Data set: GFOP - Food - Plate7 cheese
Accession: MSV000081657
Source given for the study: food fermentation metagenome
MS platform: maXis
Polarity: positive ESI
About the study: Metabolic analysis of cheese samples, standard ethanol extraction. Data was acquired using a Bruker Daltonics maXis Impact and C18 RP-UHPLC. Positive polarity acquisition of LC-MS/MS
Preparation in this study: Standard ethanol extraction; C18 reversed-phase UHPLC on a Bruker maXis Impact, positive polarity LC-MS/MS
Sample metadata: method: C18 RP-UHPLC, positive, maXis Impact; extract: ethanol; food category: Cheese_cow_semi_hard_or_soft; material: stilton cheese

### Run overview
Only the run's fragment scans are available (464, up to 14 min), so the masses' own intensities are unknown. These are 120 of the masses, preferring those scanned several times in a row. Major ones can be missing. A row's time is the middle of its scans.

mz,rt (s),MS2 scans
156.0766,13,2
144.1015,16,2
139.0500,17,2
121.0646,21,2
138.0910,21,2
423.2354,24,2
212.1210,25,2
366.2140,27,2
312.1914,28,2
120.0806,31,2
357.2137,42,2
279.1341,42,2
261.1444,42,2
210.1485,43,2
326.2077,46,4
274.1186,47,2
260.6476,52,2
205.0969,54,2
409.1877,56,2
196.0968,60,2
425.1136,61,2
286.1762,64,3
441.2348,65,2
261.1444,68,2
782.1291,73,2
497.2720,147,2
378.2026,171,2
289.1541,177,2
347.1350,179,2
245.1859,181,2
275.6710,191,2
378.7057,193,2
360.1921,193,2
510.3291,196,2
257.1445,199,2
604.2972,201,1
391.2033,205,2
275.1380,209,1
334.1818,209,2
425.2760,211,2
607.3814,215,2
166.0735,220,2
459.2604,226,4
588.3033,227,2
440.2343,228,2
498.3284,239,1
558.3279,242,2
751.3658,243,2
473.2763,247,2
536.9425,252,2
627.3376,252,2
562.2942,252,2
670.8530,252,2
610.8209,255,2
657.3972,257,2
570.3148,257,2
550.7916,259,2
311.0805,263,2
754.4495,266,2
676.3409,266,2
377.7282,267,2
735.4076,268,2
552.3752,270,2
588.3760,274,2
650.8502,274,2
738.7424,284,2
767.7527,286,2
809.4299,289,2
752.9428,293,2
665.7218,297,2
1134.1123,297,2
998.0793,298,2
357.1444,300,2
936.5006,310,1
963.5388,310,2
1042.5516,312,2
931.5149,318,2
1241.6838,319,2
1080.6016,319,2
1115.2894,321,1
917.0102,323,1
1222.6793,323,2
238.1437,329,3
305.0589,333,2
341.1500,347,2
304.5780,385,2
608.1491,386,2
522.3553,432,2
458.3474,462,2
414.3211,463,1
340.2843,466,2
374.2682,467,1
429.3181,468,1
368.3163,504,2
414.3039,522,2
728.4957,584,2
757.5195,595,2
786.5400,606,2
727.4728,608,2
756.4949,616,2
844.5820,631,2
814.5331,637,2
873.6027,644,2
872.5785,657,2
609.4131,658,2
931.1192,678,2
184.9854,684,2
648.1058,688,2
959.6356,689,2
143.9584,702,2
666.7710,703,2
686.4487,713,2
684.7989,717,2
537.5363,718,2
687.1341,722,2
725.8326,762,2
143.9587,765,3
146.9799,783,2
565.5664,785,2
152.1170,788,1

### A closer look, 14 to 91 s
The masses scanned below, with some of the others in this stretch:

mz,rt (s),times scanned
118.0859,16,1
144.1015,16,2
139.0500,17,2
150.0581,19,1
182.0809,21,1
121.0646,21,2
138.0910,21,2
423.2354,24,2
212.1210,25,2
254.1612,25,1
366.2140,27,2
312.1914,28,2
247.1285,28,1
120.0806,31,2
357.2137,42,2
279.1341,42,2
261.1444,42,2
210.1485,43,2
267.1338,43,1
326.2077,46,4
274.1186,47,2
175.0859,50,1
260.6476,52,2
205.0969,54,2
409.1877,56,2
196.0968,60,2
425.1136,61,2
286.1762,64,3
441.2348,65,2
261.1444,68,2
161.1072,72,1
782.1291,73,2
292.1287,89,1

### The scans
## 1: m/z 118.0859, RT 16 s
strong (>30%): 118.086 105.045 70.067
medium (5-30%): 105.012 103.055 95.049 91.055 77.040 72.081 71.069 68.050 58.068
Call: Ion formula probably C5H12NO2+. The call may need more than this one scan. Much of the strong signal is not assigned to this ion.

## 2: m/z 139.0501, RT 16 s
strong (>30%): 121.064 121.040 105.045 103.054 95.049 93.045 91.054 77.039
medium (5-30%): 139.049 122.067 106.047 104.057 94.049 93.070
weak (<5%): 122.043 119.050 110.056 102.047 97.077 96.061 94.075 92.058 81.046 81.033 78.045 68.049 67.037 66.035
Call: Likely formula C6H6N2O2 ([M+H]+, ion C6H7N2O2+).

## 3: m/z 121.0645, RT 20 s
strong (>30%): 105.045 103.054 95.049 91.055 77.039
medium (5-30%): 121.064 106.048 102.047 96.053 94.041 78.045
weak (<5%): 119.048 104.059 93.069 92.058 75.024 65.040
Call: Composition C8H9O+; not identified further. (p = 1.00).
Peak formulas, by exact mass: 77.039 = C6H5+ (loss of C2H4O); 91.055 = C7H7+ (loss of CH2O); 94.041 = C6H6O+•; 95.049 = C6H7O+ (loss of C2H2); 102.047 = C8H6+•; 103.054 = C8H7+ (loss of H2O); 121.064 = precursor

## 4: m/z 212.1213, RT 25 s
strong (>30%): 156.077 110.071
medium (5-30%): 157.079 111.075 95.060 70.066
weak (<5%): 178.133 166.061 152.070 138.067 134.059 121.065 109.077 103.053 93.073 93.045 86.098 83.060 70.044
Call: Low-mass fragments fit 110.071 C5H8N3+, 95.060 C5H7N2+. Commonly read as 110.071 (histidine immonium), though other structures fit.

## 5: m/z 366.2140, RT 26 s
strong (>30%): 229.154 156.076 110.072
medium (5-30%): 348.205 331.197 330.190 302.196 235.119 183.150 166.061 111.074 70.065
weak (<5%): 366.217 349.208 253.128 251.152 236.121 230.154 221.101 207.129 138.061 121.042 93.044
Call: Likely formula C17H27N5O4 ([M+H]+, ion C17H28N5O4+). (p = 0.95).
Peak formulas, by exact mass: 70.065 = C4H8N+; 110.072 = C5H8N3+; 156.076 = C6H10N3O2+; 166.061 = C7H8N3O2+; 183.150 = C10H19N2O+ (loss of C7H9N3O3); 229.154 = C11H21N2O3+ (loss of C6H7N3O); 235.119 = C11H15N4O2+ (loss of C6H13NO2); 366.217 = precursor
Ranked candidates for C17H27N5O4 [M+H]+: 29% CC(C)CC(NC(=O)C1CCCN1C(=O)C(N)Cc1cnc[nH]1)C(=O)O; 21% CCC(C)C(NC(=O)C1CCCN1C(=O)C(N)Cc1cnc[nH]1)C(=O)O; 50% other

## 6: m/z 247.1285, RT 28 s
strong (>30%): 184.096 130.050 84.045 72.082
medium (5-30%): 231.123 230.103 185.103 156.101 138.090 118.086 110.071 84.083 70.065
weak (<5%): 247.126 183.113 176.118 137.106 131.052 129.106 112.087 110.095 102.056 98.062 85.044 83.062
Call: Tentatively gamma-glutamylvaline, CC(C)C(NC(=O)CCC(N)C(=O)O)C(=O)O (C10H18N2O5, [M+H]+). (p = 0.55).
Peak formulas, by exact mass: 70.065 = C4H8N+ (loss of C6H11NO5); 72.082 = C4H10N+ (loss of C6H9NO5); 84.045 = C4H6NO+ (loss of C6H13NO4); 102.056 = C4H8NO2+ (loss of C6H11NO3); 118.086 = C5H12NO2+ (loss of C5H7NO3); 130.050 = C5H8NO3+ (loss of C5H11NO2); 156.101 = C8H14NO2+ (loss of C2H5NO3); 183.113 = C9H15N2O2+ (loss of CH2O2 + H2O); 184.096 = C9H14NO3+ (loss of CH5NO2); 230.103 = C10H16NO5+ (loss of NH3)
Ranked candidates for C10H18N2O5 [M+H]+: 55% gamma-glutamylvaline, CC(C)C(NC(=O)CCC(N)C(=O)O)C(=O)O; 4% 2-amino-5-[[(1S)-1-carboxybutyl]amino]-5-oxopentanoic acid, CCCC(NC(=O)CCC(N)C(=O)O)C(=O)O; 3% H-glu-val-oh, CC(C)C(NC(=O)C(N)CCC(=O)O)C(=O)O; 38% other

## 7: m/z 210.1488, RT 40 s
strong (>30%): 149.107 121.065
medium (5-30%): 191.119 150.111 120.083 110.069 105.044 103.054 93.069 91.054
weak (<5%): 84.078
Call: Ion formula probably C12H20NO2+. Much of the strong signal is not assigned to this ion.

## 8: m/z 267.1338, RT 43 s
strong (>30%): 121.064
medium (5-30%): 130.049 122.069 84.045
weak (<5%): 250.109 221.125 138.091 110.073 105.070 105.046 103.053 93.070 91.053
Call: [M+H]+ of C13H18N2O4, probably gamma-glutamyltyramine, NC(CCC(=O)NCCc1ccc(O)cc1)C(=O)O. (p = 0.71). Likely class: Carboxylic acids and derivatives.
Peak formulas, by exact mass: 84.045 = C4H6NO+ (loss of C9H13NO3); 121.064 = C8H9O+ (*CCc1ccc(O)cc1); 130.049 = C5H8NO3+ (*C(=O)CCC(N)C(=O)O)
Ranked candidates for C13H18N2O4 [M+H]+: 71% gamma-glutamyltyramine, NC(CCC(=O)NCCc1ccc(O)cc1)C(=O)O; 3% NC(=O)CCC(NCCc1ccc(O)cc1)C(=O)O; 26% other

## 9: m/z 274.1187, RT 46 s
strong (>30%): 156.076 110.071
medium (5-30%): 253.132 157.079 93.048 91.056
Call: Likely formula C14H15N3O3 ([M+H]+, ion C14H16N3O3+). (p = 0.98).
Peak formulas, by exact mass: 110.071 = C5H8N3+ (loss of C9H8O3); 156.076 = C6H10N3O2+ (loss of C8H6O)
Ranked candidates for C14H15N3O3 [M+H]+: 50% O=C(Cc1ccccc1)NC(Cc1cnc[nH]1)C(=O)O; 50% other

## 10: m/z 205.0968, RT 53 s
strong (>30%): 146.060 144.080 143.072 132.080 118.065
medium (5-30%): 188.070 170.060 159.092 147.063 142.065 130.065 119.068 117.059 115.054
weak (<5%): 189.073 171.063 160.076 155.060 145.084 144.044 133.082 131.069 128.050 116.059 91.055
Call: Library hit: Tryptophan; C11H12N2O2; [M+H]+; NC(Cc1c[nH]c2ccccc12)C(=O)O.
Peak formulas, by exact mass: 91.055 = C7H7+ (loss of C4H6N2O2); 115.054 = C9H7+ (loss of C2H6N2O2); 118.065 = C8H8N+ (*c1c[nH]c2ccccc12); 130.065 = C9H8N+ indolylmethyl (quinolinium); 132.080 = C9H10N+ (*Cc1c[nH]c2ccccc12); 142.065 = C10H8N+ (loss of CH5NO2); 143.072 = C10H9N+•; 144.080 = C10H10N+ (loss of CH3NO2); 146.060 = C9H8NO+ (loss of C2H5NO); 159.092 = C10H11N2+ tryptophan immonium; 170.060 = C11H8NO+ (loss of H2O + NH3); 188.070 = C11H10NO2+ (loss of NH3)

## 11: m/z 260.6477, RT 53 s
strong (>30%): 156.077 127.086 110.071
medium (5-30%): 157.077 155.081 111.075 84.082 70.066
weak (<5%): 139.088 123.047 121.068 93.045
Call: No confident match or formula.

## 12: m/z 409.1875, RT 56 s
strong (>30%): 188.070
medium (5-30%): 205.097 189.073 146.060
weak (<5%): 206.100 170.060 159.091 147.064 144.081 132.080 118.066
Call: Elutes with scan 10, and the two masses fit one molecule, C11H12N2O2, as [M+H]+ there and [2M+H]+ here. So this ion is probably C22H25N4O4+.
Peak formulas, by exact mass: 144.081 = C10H10N+; 146.060 = C9H8NO+; 159.091 = C10H11N2+; 188.070 = C11H10NO2+; 205.097 = C11H13N2O2+

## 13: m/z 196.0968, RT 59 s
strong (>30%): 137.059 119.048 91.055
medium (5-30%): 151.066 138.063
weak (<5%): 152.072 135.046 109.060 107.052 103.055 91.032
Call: Composition C10H14NO3+; not identified further. (p = 1.00).
Peak formulas, by exact mass: 91.055 = C7H7+ (loss of C3H7NO3); 119.048 = C8H7O+ (loss of C2H7NO2); 137.059 = C8H9O2+ (loss of C2H5NO)

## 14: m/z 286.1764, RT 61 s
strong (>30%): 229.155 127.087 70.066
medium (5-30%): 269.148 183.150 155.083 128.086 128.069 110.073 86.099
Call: Likely formula C13H23N3O4 ([M+H]+, ion C13H24N3O4+). (p = 1.00).
Peak formulas, by exact mass: 70.066 = C4H8N+; 127.087 = C6H11N2O+ (loss of C7H13NO3); 229.155 = C11H21N2O3+ (loss of C2H3NO); 269.148 = C13H21N2O4+ (loss of NH3)

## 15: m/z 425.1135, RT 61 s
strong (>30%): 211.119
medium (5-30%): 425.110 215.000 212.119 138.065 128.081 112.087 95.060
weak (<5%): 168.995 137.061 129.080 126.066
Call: Low-mass fragments fit 128.081 C5H10N3O+, 95.060 C5H7N2+.

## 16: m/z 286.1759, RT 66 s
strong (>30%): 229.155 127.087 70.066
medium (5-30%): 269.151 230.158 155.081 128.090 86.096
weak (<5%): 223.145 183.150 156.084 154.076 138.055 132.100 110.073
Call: Likely formula C13H23N3O4 ([M+H]+, ion C13H24N3O4+). (p = 1.00).
Peak formulas, by exact mass: 86.096 = C5H12N+; 127.087 = C6H11N2O+ (loss of C7H13NO3); 155.081 = C7H11N2O2+ (loss of C6H13NO2); 229.155 = C11H21N2O3+ (loss of C2H3NO); 269.151 = C13H21N2O4+ (loss of NH3)

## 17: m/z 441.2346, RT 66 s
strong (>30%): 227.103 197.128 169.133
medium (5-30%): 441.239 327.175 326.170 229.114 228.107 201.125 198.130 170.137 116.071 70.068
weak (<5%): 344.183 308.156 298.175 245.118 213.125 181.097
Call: Likely formula C20H32N4O7 ([M+H]+, ion C20H33N4O7+). (p = 0.98).
Peak formulas, by exact mass: 116.071 = C5H10NO2+; 169.133 = C9H17N2O+; 197.128 = C10H17N2O2+; 227.103 = C10H15N2O4+; 229.114 = C5H17N4O6+; 298.175 = C14H24N3O4+ (loss of C6H9NO3); 326.170 = C15H24N3O5+ (loss of C5H9NO2); 441.239 = precursor
Ranked candidates for C20H32N4O7 [M+H]+: 22% CC(C)C(NC(=O)C1CCCN1)C(=O)NC(CCC(=O)O)C(=O)N1CCCC1C(=O)O (in silico); 78% other

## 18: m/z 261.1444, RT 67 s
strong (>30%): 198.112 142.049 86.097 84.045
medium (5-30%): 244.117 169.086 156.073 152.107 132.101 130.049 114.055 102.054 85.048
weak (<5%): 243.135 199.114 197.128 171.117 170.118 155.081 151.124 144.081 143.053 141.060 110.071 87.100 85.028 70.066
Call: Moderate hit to gamma-Glutamylleucine, CC(C)CC(N=C(O)CCC(N)C(=O)O)C(=O)O; C11H20N2O5 as [M+H]+. The formula is firmer than the structure.
Peak formulas, by exact mass: 84.045 = C4H6NO+ (loss of C7H15NO4); 86.097 = C5H12N+ (loss of C6H9NO5); 130.049 = C5H8NO3+ (loss of C6H13NO2); 132.101 = C6H14NO2+ (loss of C5H7NO3); 142.049 = C6H8NO3+ (loss of C5H13NO2); 152.107 = C9H14NO+ (loss of C2H7NO4); 170.118 = C9H16NO2+ (loss of C2H5NO3); 197.128 = C10H17N2O2+ (loss of CH2O2 + H2O); 198.112 = C10H16NO3+ (loss of CH5NO2)

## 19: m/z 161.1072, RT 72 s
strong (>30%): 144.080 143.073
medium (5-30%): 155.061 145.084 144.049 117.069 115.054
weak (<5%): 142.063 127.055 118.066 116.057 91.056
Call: [M+H]+ of C10H12N2, probably Tryptamine, NCCc1c[nH]c2ccccc12. (p = 0.83).
Peak formulas, by exact mass: 115.054 = C9H7+ (loss of CH6N2); 143.073 = C10H9N+•; 144.080 = C10H10N+ (loss of NH3)
Ranked candidates for C10H12N2 [M+H]+: 83% Tryptamine, NCCc1c[nH]c2ccccc12; 17% other

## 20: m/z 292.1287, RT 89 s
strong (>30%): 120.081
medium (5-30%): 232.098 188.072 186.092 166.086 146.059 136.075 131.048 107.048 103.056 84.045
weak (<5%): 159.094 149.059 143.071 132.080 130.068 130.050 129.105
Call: Composition C14H18N3O4+; not identified further. (p = 0.96). Likely class: Carboxylic acids and derivatives. A better scan would help confirm this.
Peak formulas, by exact mass: 84.045 = C4H6NO+; 107.048 = C7H7O+ (loss of C7H11N3O3); 120.081 = C8H10N+ (loss of C6H8N2O4); 131.048 = C9H7O+ (loss of C5H11N3O3); 136.075 = C8H10NO+ (loss of C6H8N2O3); 146.059 = C9H8NO+ (loss of C5H10N2O3); 166.086 = C9H12NO2+ (loss of C5H6N2O2); 186.092 = C12H12NO+ (loss of C2H6N2O3); 232.098 = C13H14NO3+ (loss of CH4N2O)

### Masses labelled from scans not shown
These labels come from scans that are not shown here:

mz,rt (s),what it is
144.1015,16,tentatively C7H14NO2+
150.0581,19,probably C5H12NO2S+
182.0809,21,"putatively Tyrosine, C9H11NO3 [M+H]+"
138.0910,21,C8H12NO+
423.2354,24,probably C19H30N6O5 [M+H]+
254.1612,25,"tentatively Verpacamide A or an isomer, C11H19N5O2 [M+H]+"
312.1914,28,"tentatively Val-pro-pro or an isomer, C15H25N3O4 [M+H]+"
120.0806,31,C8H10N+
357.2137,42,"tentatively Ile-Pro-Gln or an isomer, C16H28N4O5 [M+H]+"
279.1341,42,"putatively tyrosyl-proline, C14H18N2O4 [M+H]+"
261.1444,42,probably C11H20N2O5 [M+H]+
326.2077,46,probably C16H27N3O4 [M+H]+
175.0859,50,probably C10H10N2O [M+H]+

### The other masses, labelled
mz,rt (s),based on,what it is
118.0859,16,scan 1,tentatively C5H12NO2+ (the spectrum may be mixed)
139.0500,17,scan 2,probably C6H6N2O2 [M+H]+
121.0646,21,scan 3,C8H9O+
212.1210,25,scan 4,unlabelled
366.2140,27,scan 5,probably C17H27N5O4 [M+H]+
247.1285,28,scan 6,"tentatively gamma-glutamylvaline, C10H18N2O5 [M+H]+"
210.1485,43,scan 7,tentatively C12H20NO2+ (the spectrum may be mixed)
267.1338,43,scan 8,"likely gamma-glutamyltyramine, C13H18N2O4 [M+H]+"
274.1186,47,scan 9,probably C14H15N3O3 [M+H]+
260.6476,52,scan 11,unlabelled
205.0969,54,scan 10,"putatively Tryptophan, C11H12N2O2 [M+H]+"
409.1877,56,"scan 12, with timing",probably [2M+H]+ of the molecule that gives 205.0969 (putatively Tryptophan)
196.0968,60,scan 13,C10H14NO3+
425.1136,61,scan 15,unlabelled
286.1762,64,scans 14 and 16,probably C13H23N3O4 [M+H]+
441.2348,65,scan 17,probably C20H32N4O7 [M+H]+
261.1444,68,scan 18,"tentatively gamma-Glutamylleucine or an isomer, C11H20N2O5 [M+H]+"
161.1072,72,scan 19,"likely Tryptamine, C10H12N2 [M+H]+"
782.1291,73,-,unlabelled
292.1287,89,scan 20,probably C14H18N3O4+

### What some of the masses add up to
- At 54 s, 2 masses probably come from one molecule, putatively Tryptophan (C11H12N2O2): 205.0969 [M+H]+ and 409.1877 [2M+H]+.